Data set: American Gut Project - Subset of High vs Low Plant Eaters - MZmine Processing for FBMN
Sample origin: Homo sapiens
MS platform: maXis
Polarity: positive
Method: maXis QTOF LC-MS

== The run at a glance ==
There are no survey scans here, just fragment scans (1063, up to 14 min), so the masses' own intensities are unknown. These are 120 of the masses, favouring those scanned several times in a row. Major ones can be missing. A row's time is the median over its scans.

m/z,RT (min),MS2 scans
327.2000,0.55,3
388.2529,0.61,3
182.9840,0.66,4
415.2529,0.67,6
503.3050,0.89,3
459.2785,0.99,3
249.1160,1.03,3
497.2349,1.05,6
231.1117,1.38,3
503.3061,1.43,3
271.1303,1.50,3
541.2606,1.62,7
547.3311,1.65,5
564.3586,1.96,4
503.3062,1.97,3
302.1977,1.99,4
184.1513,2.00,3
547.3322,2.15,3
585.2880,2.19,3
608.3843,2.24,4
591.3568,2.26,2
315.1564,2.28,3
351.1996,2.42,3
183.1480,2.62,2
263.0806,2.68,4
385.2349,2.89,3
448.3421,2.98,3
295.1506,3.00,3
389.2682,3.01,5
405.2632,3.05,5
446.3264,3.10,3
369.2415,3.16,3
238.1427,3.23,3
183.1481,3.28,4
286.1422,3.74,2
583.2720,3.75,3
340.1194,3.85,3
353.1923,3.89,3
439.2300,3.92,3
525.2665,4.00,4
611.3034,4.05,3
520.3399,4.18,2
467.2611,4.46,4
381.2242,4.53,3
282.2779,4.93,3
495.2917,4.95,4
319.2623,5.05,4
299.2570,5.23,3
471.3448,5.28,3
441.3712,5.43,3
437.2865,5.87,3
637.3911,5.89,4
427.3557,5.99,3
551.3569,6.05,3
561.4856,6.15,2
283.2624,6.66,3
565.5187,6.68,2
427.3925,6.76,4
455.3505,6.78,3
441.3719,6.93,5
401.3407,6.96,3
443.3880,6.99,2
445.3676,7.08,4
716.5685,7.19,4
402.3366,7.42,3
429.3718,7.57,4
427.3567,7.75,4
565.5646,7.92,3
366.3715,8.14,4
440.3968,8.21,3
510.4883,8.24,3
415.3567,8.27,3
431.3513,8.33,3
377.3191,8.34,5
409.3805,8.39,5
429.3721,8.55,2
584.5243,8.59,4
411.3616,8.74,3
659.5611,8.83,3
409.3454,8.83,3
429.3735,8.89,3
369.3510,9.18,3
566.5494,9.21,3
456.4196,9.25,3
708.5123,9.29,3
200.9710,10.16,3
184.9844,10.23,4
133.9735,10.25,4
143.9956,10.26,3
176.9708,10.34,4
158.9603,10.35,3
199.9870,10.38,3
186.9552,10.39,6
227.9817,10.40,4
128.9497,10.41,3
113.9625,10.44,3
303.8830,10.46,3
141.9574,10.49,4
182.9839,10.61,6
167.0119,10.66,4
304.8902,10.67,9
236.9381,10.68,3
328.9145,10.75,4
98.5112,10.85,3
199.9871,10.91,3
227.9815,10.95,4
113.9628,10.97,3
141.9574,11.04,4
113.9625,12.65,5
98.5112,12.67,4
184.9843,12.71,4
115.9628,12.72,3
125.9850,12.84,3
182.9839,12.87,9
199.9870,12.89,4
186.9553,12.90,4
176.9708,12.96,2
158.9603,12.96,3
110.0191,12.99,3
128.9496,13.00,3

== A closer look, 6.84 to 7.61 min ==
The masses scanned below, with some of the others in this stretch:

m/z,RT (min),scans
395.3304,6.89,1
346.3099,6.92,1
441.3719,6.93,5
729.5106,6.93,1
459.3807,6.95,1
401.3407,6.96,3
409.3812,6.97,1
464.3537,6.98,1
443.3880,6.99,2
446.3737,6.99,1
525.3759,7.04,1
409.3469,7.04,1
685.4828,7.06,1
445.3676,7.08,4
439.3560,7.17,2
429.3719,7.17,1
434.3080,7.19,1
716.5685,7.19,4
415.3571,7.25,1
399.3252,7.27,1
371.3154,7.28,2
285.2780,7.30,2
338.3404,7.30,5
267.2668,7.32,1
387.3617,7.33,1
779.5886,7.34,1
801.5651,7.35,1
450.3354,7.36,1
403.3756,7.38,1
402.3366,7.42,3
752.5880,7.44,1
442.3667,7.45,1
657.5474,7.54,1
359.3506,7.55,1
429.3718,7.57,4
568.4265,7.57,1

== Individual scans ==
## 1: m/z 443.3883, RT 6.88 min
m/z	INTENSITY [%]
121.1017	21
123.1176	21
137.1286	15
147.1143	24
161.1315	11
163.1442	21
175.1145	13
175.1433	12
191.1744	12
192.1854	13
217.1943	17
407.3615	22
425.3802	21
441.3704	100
Ion formula C30H51O2+; adduct and structure open.

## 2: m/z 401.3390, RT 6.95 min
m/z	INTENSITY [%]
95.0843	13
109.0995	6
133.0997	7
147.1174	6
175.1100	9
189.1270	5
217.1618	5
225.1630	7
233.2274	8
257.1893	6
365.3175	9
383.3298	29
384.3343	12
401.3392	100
C27H45O2+; most likely C27H44O2 as [M+H]+. No structure assigned.
Chance of each structure for C27H44O2 [M+H]+:
  7-Oxocholesterol, CC(C)CCCC(C)C1CCC2C3C(=O)C=C4CC(O)CCC4(C)C3CCC12C 0.20
  alfacalcidol, C=C1C(=CC=C2CCCC3(C)C2CCC3C(C)CCCC(C)C)CC(O)CC1O 0.12
  CC(C)CCCC(C)C1CCC2C3CCC45OC4C(=O)CCC5(C)C3CCC12C 0.10
  7-Dehydrocholesterol 5,6-oxide, CC(C)CCCC(C)C1CCC2C3=CC4OC45CC(O)CCC5(C)C3CCC21C 0.07
  CC(C)CCCC(C)C1CCC2C3CC(=O)C4C(=O)CCCC4(C)C3CCC12C 0.07
  something else 0.44
Peak assignments:
  401.3392: C27H45O2+ precursor
  383.3298: C27H43O+
  365.3175: C27H41+
  257.1893: C18H25O+
  189.1270: C13H17O+
  175.1100: C12H15O+
  133.0997: C10H13+
  109.0995: C8H13+
  95.0843: C7H11+

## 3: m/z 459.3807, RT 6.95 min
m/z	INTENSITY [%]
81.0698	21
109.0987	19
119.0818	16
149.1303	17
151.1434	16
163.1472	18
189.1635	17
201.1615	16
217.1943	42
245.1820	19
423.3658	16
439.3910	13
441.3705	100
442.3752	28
Ion formula C30H51O3+; adduct and structure open.
Chance of each structure for C30H50O3 [M+H]+:
  CC1(C)OC(C)(C2CCC3(C)C2CCC2C4(C)CCC(=O)C(C)(C)C4CCC23C)CCC1O 0.24
  ocotillone, CC(C)(O)C1CCC(C)(C2CCC3(C)C2CCC2C4(C)CCC(=O)C(C)(C)C4CCC23C)O1 0.21
  24,25-Dihydroxydammar-20-en-3-one, C=C(CCC(O)C(C)(C)O)C1CCC2(C)C1CCC1C3(C)CCC(=O)C(C)(C)C3CCC12C 0.07
  20S,24S-dihydroxydammer-25-en-3-one, C=C(C)C(O)CCC(C)(O)C1CCC2(C)C1CCC1C3(C)CCC(=O)C(C)(C)C3CCC12C 0.07
  soyasapogenol B, CC1(C)CC(O)C2(C)CCC3(C)C(=CCC4C5(C)CCC(O)C(C)(CO)C5CCC43C)C2C1 0.06
  something else 0.35
Peak assignments:
  441.3705: C30H49O2+
  217.1943: C16H25+
  201.1615: C15H21+
  189.1635: C14H21+
  163.1472: C12H19+
  149.1303: C11H17+
  81.0698: C6H9+

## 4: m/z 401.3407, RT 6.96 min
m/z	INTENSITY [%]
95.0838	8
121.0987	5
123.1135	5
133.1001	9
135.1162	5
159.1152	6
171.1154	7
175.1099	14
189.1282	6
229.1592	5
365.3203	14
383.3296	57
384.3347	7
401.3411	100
Ion formula C27H45O2+; adduct and structure open.
Peak assignments:
  401.3411: C27H45O2+ precursor
  383.3296: C27H43O+
  365.3203: C27H41+
  175.1099: C12H15O+
  171.1154: C13H15+
  159.1152: C12H15+
  135.1162: C10H15+
  133.1001: C10H13+
  95.0838: C7H11+

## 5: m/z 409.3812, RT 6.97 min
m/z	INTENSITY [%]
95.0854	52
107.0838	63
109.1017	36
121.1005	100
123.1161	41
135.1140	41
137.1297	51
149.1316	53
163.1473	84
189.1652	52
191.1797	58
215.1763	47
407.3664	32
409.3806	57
Ion formula C30H49+; adduct and structure open.

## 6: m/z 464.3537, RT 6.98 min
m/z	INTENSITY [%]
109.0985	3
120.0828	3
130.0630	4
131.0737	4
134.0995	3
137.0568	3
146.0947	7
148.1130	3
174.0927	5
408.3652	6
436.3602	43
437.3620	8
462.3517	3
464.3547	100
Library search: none. Candidate ion formulas, none certain: C28H50NO2S+, score 0.11.

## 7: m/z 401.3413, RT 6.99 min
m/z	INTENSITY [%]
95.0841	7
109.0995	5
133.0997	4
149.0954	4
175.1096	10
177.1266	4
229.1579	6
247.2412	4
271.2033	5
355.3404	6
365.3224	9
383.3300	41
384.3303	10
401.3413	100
C27H45O2+; most likely C27H44O2 as [M+H]+. No structure assigned. Likely class: Steroids and steroid derivatives.
Chance of each structure for C27H44O2 [M+H]+:
  5alpha-Cholestane-3,6-dione, CC(C)CCCC(C)C1CCC2C3CC(=O)C4CC(=O)CCC4(C)C3CCC12C 0.07
  CC(C)CCCC(C)C1CCC2C3CC=C4CC(=O)C(O)CC4(C)C3CCC12C 0.05
  CC(C)CCCC(C)C1CCC2C3CC=C4CC(=O)CC(O)C4(C)C3CCC12C 0.03
  alfacalcidol, C=C1C(=CC=C2CCCC3(C)C2CCC3C(C)CCCC(C)C)CC(O)CC1O 0.03
  something else 0.82
Peak assignments:
  401.3413: C27H45O2+ precursor
  383.3300: C27H43O+
  271.2033: C19H27O+
  247.2412: C18H31+
  229.1579: C16H21O+
  177.1266: C12H17O+
  175.1096: C12H15O+
  149.0954: C10H13O+
  133.0997: C10H13+
  109.0995: C8H13+
  95.0841: C7H11+

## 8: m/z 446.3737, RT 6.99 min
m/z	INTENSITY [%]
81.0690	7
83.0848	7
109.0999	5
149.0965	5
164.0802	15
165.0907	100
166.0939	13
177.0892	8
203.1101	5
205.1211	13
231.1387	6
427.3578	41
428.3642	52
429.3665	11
Ion formula probably C29H49O3+. What was isolated is the M+1 isotope of that ion.

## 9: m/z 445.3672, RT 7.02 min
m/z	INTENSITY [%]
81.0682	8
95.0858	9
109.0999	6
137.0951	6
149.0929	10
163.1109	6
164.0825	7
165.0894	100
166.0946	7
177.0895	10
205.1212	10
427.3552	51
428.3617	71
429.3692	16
Ion formula C29H49O3+; adduct and structure open.
Peak assignments:
  427.3552: C29H47O2+
  205.1212: C13H17O2+
  177.0895: C11H13O2+
  165.0894: C10H13O2+
  163.1109: C11H15O+
  137.0951: C9H13O+
  109.0999: C8H13+
  95.0858: C7H11+
  81.0682: C6H9+

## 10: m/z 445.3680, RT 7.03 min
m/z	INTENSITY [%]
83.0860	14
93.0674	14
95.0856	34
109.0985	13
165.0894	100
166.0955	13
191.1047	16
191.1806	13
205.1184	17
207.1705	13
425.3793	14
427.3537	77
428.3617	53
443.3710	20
Ion formula C29H49O3+; adduct and structure open.
Peak assignments:
  427.3537: C29H47O2+
  191.1047: C12H15O2+
  165.0894: C10H13O2+
  95.0856: C7H11+
  83.0860: C6H11+

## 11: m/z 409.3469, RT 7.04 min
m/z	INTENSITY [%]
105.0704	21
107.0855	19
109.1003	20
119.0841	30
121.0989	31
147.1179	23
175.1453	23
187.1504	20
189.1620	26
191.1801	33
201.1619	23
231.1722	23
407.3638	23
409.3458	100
Ion formula probably C29H45O+.

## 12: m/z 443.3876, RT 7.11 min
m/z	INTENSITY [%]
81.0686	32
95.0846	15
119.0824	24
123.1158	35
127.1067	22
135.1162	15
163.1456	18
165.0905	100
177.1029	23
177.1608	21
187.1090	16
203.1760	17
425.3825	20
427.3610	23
Ion formula probably C30H51O2+.
Peak assignments:
  187.1090: C13H15O+
  165.0905: C10H13O2+
  163.1456: C12H19+
  135.1162: C10H15+
  123.1158: C9H15+
  95.0846: C7H11+
  81.0686: C6H9+

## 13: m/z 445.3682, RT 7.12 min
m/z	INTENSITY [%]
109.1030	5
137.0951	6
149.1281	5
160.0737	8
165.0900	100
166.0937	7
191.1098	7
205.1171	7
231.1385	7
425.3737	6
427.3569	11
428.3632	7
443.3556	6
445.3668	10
Ion formula C29H49O3+; adduct and structure open.
Chance of each structure for C29H48O3 [M+H]+:
  Cc1c(C)c2c(c(C)c1O)CC(=O)C(C)(CCCC(C)CCCC(C)CCCC(C)C)O2 0.09
  Cc1c(C)c2c(c(C)c1O)CCC(C)(CCCC(C)CCCC(C)CCCC1(C)CO1)O2 (in silico) 0.07
  Cc1c(C)c2c(c(C)c1O)CCC(C)(CCCC(C)CCCC(C)CCC1OC1(C)C)O2 (in silico) 0.03
  something else 0.81
Peak assignments:
  445.3668: C29H49O3+ precursor
  427.3569: C29H47O2+
  165.0900: C10H13O2+
  137.0951: C9H13O+

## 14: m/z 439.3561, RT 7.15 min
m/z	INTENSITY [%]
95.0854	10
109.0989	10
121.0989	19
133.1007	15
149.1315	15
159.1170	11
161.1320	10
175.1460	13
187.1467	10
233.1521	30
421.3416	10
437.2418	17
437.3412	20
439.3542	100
Ion formula C30H47O2+; adduct and structure open.
Peak assignments:
  439.3542: C30H47O2+ precursor
  421.3416: C30H45O+
  233.1521: C15H21O2+
  187.1467: C14H19+
  175.1460: C13H19+
  161.1320: C12H17+
  149.1315: C11H17+
  133.1007: C10H13+
  121.0989: C9H13+
  95.0854: C7H11+

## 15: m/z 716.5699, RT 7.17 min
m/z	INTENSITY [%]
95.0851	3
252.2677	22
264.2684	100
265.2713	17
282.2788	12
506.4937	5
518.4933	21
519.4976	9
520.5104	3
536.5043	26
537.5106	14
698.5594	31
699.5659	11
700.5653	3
C40H78NO9+; most likely C40H77NO9 as [M+H]+. No structure assigned.
Peak assignments:
  518.4933: C34H64NO2+
  282.2788: C18H36NO+
  264.2684: C18H34N+
  252.2677: C17H34N+

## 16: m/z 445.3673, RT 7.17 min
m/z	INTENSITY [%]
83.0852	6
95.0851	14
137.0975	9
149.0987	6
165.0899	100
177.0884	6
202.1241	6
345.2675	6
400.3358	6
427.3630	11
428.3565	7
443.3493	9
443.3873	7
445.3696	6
Ion formula probably C29H49O3+.
Peak assignments:
  177.0884: C11H13O2+
  165.0899: C10H13O2+
  95.0851: C7H11+
  83.0852: C6H11+

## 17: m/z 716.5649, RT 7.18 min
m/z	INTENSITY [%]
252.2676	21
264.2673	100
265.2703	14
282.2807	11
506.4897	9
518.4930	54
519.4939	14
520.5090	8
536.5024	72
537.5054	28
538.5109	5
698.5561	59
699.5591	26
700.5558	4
C40H78NO9+; most likely C40H77NO9 as [M+H]+. No structure assigned. Likely class: Sphingolipids.
Peak assignments:
  698.5561: C40H76NO8+
  536.5024: C34H66NO3+
  520.5090: C34H66NO2+
  518.4930: C34H64NO2+
  506.4897: C33H64NO2+
  264.2673: C18H34N+
  252.2676: C17H34N+

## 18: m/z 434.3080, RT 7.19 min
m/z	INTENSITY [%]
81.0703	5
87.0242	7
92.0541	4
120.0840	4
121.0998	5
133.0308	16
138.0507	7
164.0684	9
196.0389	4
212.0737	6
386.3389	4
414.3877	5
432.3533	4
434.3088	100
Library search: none. No formula scored well. Low-mass fragments fit 81.0703 C6H9+.

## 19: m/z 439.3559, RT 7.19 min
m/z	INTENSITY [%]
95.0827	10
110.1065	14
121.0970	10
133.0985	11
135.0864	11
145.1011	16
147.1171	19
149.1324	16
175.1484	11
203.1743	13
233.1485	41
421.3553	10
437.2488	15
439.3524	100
Ion formula probably C30H47O2+.

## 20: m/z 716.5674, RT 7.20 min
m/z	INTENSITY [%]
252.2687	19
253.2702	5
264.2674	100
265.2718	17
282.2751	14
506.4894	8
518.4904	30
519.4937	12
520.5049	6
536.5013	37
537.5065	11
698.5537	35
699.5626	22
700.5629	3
C40H78NO9+; most likely C40H77NO9 as [M+H]+. No structure assigned.
Peak assignments:
  698.5537: C40H76NO8+
  536.5013: C34H66NO3+
  520.5049: C34H66NO2+
  518.4904: C34H64NO2+
  506.4894: C33H64NO2+
  282.2751: C18H36NO+
  264.2674: C18H34N+
  252.2687: C17H34N+

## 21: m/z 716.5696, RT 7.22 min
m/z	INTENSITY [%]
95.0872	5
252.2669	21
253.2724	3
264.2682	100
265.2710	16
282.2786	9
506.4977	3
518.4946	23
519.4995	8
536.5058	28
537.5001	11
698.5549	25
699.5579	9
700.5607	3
C40H78NO9+; most likely C40H77NO9 as [M+H]+. No structure assigned.
Peak assignments:
  698.5549: C40H76NO8+
  537.5001: C38H65O+
  282.2786: C18H36NO+
  264.2682: C18H34N+
  252.2669: C17H34N+

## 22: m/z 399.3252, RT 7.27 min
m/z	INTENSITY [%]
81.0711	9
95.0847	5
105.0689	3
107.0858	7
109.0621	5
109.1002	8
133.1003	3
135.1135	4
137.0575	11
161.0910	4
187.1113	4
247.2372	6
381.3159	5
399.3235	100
Ion formula C27H43O2+; adduct and structure open.

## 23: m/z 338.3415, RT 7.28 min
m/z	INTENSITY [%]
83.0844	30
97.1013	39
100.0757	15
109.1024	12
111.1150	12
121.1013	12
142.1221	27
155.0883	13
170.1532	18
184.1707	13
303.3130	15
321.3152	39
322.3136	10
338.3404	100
C22H44NO+; most likely C22H43NO as [M+H]+. No structure assigned.
Peak assignments:
  338.3404: C22H44NO+ precursor
  321.3152: C22H41O+
  170.1532: C10H20NO+
  142.1221: C8H16NO+
  121.1013: C9H13+
  111.1150: C8H15+
  100.0757: C5H10NO+
  97.1013: C7H13+
  83.0844: C6H11+

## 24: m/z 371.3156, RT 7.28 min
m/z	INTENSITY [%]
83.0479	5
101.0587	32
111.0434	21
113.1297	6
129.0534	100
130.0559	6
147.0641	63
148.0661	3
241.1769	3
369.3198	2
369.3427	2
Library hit: Di(2-ethylhexyl) adipate; C22H42O4; [M+H]+; CCCCC(CC)COC(=O)CCCCC(=O)OCC(CC)CCCC.
Peak assignments:
  241.1769: C14H25O3+ from *C(=O)CCCCC(=O)OCC(CC)CCCC
  147.0641: C6H11O4+
  129.0534: C6H9O3+
  111.0434: C6H7O2+
  101.0587: C5H9O2+

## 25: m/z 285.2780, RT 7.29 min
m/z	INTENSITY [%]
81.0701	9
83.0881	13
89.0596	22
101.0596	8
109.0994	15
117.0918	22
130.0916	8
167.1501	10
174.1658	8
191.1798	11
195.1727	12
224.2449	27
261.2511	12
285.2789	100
Ion formula C18H37O2+; adduct and structure open.

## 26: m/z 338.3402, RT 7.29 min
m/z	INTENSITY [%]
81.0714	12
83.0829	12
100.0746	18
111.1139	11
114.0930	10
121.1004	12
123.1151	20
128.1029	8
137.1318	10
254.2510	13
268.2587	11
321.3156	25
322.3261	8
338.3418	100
Ion formula C22H44NO+; adduct and structure open.

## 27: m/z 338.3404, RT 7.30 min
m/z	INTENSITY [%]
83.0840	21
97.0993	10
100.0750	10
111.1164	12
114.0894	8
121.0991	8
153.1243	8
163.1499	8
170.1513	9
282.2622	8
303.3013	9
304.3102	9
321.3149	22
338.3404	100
A weak lead: FA 22:1 amide, C22H43NO, [M+H]+.
Peak assignments:
  338.3404: C22H44NO+ precursor
  321.3149: C22H41O+
  303.3013: C22H39+
  170.1513: C10H20NO+
  121.0991: C9H13+
  114.0894: C6H12NO+
  111.1164: C8H15+
  100.0750: C5H10NO+
  97.0993: C7H13+
  83.0840: C6H11+

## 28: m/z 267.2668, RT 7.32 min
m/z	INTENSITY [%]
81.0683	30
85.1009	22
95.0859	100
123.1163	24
C18H35O+; most likely C18H34O as [M+H]+. No structure assigned.
Peak assignments:
  123.1163: C9H15+
  95.0859: C7H11+
  85.1009: C6H13+
  81.0683: C6H9+

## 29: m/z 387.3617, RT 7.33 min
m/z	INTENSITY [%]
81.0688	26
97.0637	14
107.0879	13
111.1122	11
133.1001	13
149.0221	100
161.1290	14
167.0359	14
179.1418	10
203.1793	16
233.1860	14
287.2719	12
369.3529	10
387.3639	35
Ion formula probably C27H47O+. Some main peaks are unassigned, so the spectrum may be mixed.

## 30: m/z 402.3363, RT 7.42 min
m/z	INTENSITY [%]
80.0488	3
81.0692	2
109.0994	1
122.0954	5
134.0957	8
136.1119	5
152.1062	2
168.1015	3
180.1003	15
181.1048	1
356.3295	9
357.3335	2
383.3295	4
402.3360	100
C26H44NO2+; most likely C26H43NO2 as [M+H]+. No structure assigned.
Peak assignments:
  402.3360: C26H44NO2+ precursor
  356.3295: C25H42N+
  180.1003: C10H14NO2+
  168.1015: C9H14NO2+
  152.1062: C9H14NO+
  136.1119: C9H14N+
  134.0957: C9H12N+
  122.0954: C8H12N+
  109.0994: C8H13+
  81.0692: C6H9+
  80.0488: C5H6N+

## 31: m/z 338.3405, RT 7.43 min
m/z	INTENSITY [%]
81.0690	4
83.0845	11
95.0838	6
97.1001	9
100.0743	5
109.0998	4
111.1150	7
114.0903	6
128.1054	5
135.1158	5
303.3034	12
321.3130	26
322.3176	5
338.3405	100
Lipid FA 22:1 amide (C22H43NO, [M+H]+), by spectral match.
Peak assignments:
  338.3405: C22H44NO+ precursor
  321.3130: C22H41O+
  303.3034: C22H39+
  135.1158: C10H15+
  128.1054: C7H14NO+
  114.0903: C6H12NO+
  111.1150: C8H15+
  109.0998: C8H13+
  100.0743: C5H10NO+
  97.1001: C7H13+
  95.0838: C7H11+
  83.0845: C6H11+
  81.0690: C6H9+

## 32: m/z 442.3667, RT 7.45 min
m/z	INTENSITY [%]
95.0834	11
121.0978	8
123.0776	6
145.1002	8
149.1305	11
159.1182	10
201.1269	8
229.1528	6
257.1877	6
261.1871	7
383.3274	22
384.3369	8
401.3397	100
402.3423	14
Ion formula probably C29H48NO2+.
Peak assignments:
  401.3397: C27H45O2+
  383.3274: C27H43O+
  257.1877: C18H25O+
  201.1269: C14H17O+
  149.1305: C11H17+
  145.1002: C11H13+
  95.0834: C7H11+

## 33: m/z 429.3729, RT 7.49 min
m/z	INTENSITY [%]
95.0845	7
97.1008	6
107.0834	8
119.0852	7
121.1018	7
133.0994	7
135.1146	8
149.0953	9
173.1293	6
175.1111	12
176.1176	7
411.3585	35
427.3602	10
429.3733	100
Ion formula C29H49O2+; adduct and structure open.
Peak assignments:
  429.3733: C29H49O2+ precursor
  411.3585: C29H47O+
  175.1111: C12H15O+
  149.0953: C10H13O+
  135.1146: C10H15+
  133.0994: C10H13+
  119.0852: C9H11+
  107.0834: C8H11+
  97.1008: C7H13+
  95.0845: C7H11+

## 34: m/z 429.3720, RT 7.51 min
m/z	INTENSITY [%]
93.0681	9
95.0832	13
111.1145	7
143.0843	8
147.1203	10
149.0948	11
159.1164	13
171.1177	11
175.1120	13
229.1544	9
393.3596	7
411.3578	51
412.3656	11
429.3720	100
Ion formula C29H49O2+; adduct and structure open.
Peak assignments:
  429.3720: C29H49O2+ precursor
  411.3578: C29H47O+
  159.1164: C12H15+
  149.0948: C10H13O+
  143.0843: C11H11+
  93.0681: C7H9+

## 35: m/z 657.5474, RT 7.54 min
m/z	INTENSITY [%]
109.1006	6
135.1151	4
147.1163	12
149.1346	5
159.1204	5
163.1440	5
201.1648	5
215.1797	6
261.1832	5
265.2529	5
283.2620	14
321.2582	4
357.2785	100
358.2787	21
C42H73O5+; most likely C42H72O5 as [M+H]+. No structure assigned.
Peak assignments:
  357.2785: C24H37O2+
  283.2620: C18H35O2+
  265.2529: C18H33O+
  261.1832: C17H25O2+
  215.1797: C16H23+
  147.1163: C11H15+
  135.1151: C10H15+
  109.1006: C8H13+

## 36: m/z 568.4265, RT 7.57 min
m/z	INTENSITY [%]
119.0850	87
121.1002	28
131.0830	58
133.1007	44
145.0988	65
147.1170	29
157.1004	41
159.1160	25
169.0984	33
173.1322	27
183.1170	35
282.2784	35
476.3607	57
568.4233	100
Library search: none. No formula scored well. Low-mass fragments fit 173.1322 C13H17+, 159.1160 C12H15+, 157.1004 C12H13+, 133.1007 C10H13+, 121.1002 C9H13+, 119.0850 C9H11+.

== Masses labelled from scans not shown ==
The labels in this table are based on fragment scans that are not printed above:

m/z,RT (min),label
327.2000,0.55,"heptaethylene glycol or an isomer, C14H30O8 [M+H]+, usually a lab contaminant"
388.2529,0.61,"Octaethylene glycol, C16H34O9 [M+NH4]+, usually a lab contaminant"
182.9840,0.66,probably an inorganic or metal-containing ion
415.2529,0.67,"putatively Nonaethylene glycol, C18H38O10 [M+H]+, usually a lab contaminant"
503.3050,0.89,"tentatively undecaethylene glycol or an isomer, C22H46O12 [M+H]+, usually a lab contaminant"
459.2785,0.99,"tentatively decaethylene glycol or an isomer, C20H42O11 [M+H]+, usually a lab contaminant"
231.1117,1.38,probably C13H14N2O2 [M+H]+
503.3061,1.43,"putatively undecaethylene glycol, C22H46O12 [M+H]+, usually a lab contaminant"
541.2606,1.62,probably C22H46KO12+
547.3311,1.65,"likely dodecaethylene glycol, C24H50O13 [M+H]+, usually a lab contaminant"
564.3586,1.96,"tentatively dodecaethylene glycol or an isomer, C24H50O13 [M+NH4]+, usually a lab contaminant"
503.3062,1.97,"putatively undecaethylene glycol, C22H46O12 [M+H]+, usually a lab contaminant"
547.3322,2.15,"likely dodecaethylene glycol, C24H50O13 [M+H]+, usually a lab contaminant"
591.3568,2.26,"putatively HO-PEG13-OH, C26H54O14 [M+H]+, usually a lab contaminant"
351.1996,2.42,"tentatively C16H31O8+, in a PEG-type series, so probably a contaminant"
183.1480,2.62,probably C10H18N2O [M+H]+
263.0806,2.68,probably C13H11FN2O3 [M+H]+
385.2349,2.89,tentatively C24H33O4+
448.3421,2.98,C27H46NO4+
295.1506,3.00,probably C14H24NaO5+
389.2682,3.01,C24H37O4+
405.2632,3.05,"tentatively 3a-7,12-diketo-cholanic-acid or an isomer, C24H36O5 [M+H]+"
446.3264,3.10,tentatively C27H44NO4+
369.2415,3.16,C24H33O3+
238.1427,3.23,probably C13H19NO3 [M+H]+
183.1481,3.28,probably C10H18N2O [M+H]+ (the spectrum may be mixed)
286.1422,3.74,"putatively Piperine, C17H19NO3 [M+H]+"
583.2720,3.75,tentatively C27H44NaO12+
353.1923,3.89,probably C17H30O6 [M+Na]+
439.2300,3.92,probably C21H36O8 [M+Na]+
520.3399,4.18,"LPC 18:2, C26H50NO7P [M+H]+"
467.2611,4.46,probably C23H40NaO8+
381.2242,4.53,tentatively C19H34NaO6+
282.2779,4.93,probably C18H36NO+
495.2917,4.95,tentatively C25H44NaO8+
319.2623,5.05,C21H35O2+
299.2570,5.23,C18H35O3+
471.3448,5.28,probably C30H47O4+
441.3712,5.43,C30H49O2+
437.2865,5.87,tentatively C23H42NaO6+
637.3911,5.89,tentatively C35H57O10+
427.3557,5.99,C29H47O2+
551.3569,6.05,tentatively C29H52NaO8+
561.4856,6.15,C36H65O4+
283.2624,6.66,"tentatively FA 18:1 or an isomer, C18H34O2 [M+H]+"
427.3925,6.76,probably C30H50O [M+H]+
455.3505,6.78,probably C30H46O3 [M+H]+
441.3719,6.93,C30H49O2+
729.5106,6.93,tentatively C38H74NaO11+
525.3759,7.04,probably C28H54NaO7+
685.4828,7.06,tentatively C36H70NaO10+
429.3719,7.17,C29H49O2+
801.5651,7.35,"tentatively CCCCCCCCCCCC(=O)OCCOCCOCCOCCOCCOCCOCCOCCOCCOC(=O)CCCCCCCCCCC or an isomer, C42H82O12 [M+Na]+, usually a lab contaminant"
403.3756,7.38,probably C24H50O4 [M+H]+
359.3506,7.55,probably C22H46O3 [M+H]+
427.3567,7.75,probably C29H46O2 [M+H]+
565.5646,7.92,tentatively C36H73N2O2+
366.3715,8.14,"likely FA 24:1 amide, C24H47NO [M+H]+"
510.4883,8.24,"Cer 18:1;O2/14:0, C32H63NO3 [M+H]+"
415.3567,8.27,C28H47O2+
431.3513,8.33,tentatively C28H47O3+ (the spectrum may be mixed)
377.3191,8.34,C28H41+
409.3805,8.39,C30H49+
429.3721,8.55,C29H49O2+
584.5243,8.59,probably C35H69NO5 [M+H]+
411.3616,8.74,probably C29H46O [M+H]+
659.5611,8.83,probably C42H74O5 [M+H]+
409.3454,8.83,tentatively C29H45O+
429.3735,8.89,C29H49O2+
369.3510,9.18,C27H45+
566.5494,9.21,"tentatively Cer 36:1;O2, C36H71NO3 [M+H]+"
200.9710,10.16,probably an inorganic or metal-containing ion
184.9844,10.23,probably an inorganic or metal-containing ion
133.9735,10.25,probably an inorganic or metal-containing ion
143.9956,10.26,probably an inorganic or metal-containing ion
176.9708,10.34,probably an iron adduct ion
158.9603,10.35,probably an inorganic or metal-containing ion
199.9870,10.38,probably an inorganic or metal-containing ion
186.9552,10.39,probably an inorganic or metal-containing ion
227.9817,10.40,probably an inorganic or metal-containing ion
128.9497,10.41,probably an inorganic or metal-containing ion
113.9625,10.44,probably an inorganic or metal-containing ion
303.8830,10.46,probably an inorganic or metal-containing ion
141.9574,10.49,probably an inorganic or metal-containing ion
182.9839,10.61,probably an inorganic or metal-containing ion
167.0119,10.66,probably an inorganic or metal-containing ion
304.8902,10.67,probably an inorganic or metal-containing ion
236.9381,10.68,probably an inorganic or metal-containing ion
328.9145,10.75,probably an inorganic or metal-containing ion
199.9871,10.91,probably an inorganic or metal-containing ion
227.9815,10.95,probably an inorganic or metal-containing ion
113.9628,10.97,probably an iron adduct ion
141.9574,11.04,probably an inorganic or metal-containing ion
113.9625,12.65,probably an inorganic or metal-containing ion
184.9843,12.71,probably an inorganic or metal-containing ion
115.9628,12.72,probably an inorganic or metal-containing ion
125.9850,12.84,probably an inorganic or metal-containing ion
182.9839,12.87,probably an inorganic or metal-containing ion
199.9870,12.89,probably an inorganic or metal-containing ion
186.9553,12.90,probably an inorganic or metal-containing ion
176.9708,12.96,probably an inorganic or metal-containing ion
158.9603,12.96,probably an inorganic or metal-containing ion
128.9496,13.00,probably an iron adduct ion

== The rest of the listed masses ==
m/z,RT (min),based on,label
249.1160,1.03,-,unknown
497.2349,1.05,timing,"probably [M+K]+ of the molecule that gives 459.2785 (tentatively decaethylene glycol or an isomer), usually a lab contaminant"
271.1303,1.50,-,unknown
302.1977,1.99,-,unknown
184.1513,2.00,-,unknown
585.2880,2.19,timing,"probably [M+K]+ of the molecule that gives 547.3322 (likely dodecaethylene glycol), usually a lab contaminant"
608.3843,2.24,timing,"probably [M+NH4]+ of the molecule that gives 591.3568 (putatively HO-PEG13-OH), usually a lab contaminant"
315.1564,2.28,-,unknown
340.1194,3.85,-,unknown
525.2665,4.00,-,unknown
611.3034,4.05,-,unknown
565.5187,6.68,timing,probably [2M+H]+ of the molecule that gives 283.2624 (tentatively FA 18:1 or an isomer)
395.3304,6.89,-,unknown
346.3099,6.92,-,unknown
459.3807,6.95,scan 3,C30H51O3+
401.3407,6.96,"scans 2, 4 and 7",probably C27H44O2 [M+H]+
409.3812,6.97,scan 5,probably C30H49+
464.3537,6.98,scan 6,unknown
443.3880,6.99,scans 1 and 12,probably C30H51O2+
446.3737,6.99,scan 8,perhaps an isotope peak of C29H49O3+
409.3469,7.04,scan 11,tentatively C29H45O+
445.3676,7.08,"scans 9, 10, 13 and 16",C29H49O3+
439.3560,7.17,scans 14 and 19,C30H47O2+
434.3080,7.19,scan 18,unknown
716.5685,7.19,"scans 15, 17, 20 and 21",probably C40H77NO9 [M+H]+
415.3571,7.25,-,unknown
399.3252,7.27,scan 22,probably C27H43O2+
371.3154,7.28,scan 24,"putatively Di(2-ethylhexyl) adipate, C22H42O4 [M+H]+, usually a lab contaminant"
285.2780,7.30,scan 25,probably C18H37O2+
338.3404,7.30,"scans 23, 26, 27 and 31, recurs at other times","putatively FA 22:1 amide, C22H43NO [M+H]+, usually a lab contaminant (perhaps background, or a peak's tail)"
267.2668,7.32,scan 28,probably C18H34O [M+H]+
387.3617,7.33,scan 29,tentatively C27H47O+ (the spectrum may be mixed)
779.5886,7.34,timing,"probably [M+H]+ of the molecule that gives 801.5651 (C42H82O12), usually a lab contaminant"
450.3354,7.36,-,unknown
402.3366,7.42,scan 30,probably C26H43NO2 [M+H]+
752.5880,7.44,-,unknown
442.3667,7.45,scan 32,tentatively C29H48NO2+
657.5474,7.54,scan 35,probably C42H72O5 [M+H]+
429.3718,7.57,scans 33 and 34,C29H49O2+
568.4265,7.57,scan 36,unknown
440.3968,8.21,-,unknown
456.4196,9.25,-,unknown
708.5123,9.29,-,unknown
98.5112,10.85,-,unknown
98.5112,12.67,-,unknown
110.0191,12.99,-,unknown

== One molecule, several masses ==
- At 0.99 min, 2 masses probably come from one molecule, tentatively decaethylene glycol or an isomer (C20H42O11), usually a lab contaminant: 459.2785 [M+H]+ and 497.2349 [M+K]+.
- At 2.15 min, 2 masses probably come from one molecule, likely dodecaethylene glycol (C24H50O13), usually a lab contaminant: 547.3322 [M+H]+ and 585.2880 [M+K]+.
- At 2.26 min, 2 masses probably come from one molecule, putatively HO-PEG13-OH (C26H54O14), usually a lab contaminant: 591.3568 [M+H]+ and 608.3843 [M+NH4]+.
- At 6.66 min, 2 masses probably come from one molecule, tentatively FA 18:1 or an isomer (C18H34O2): 283.2624 [M+H]+ and 565.5187 [2M+H]+.
- At 7.35 min, 2 masses probably come from one molecule, tentatively CCCCCCCCCCCC(=O)OCCOCCOCCOCCOCCOCCOCCOCCOCCOC(=O)CCCCCCCCCCC or an isomer (C42H82O12), usually a lab contaminant: 801.5651 [M+Na]+ and 779.5886 [M+H]+.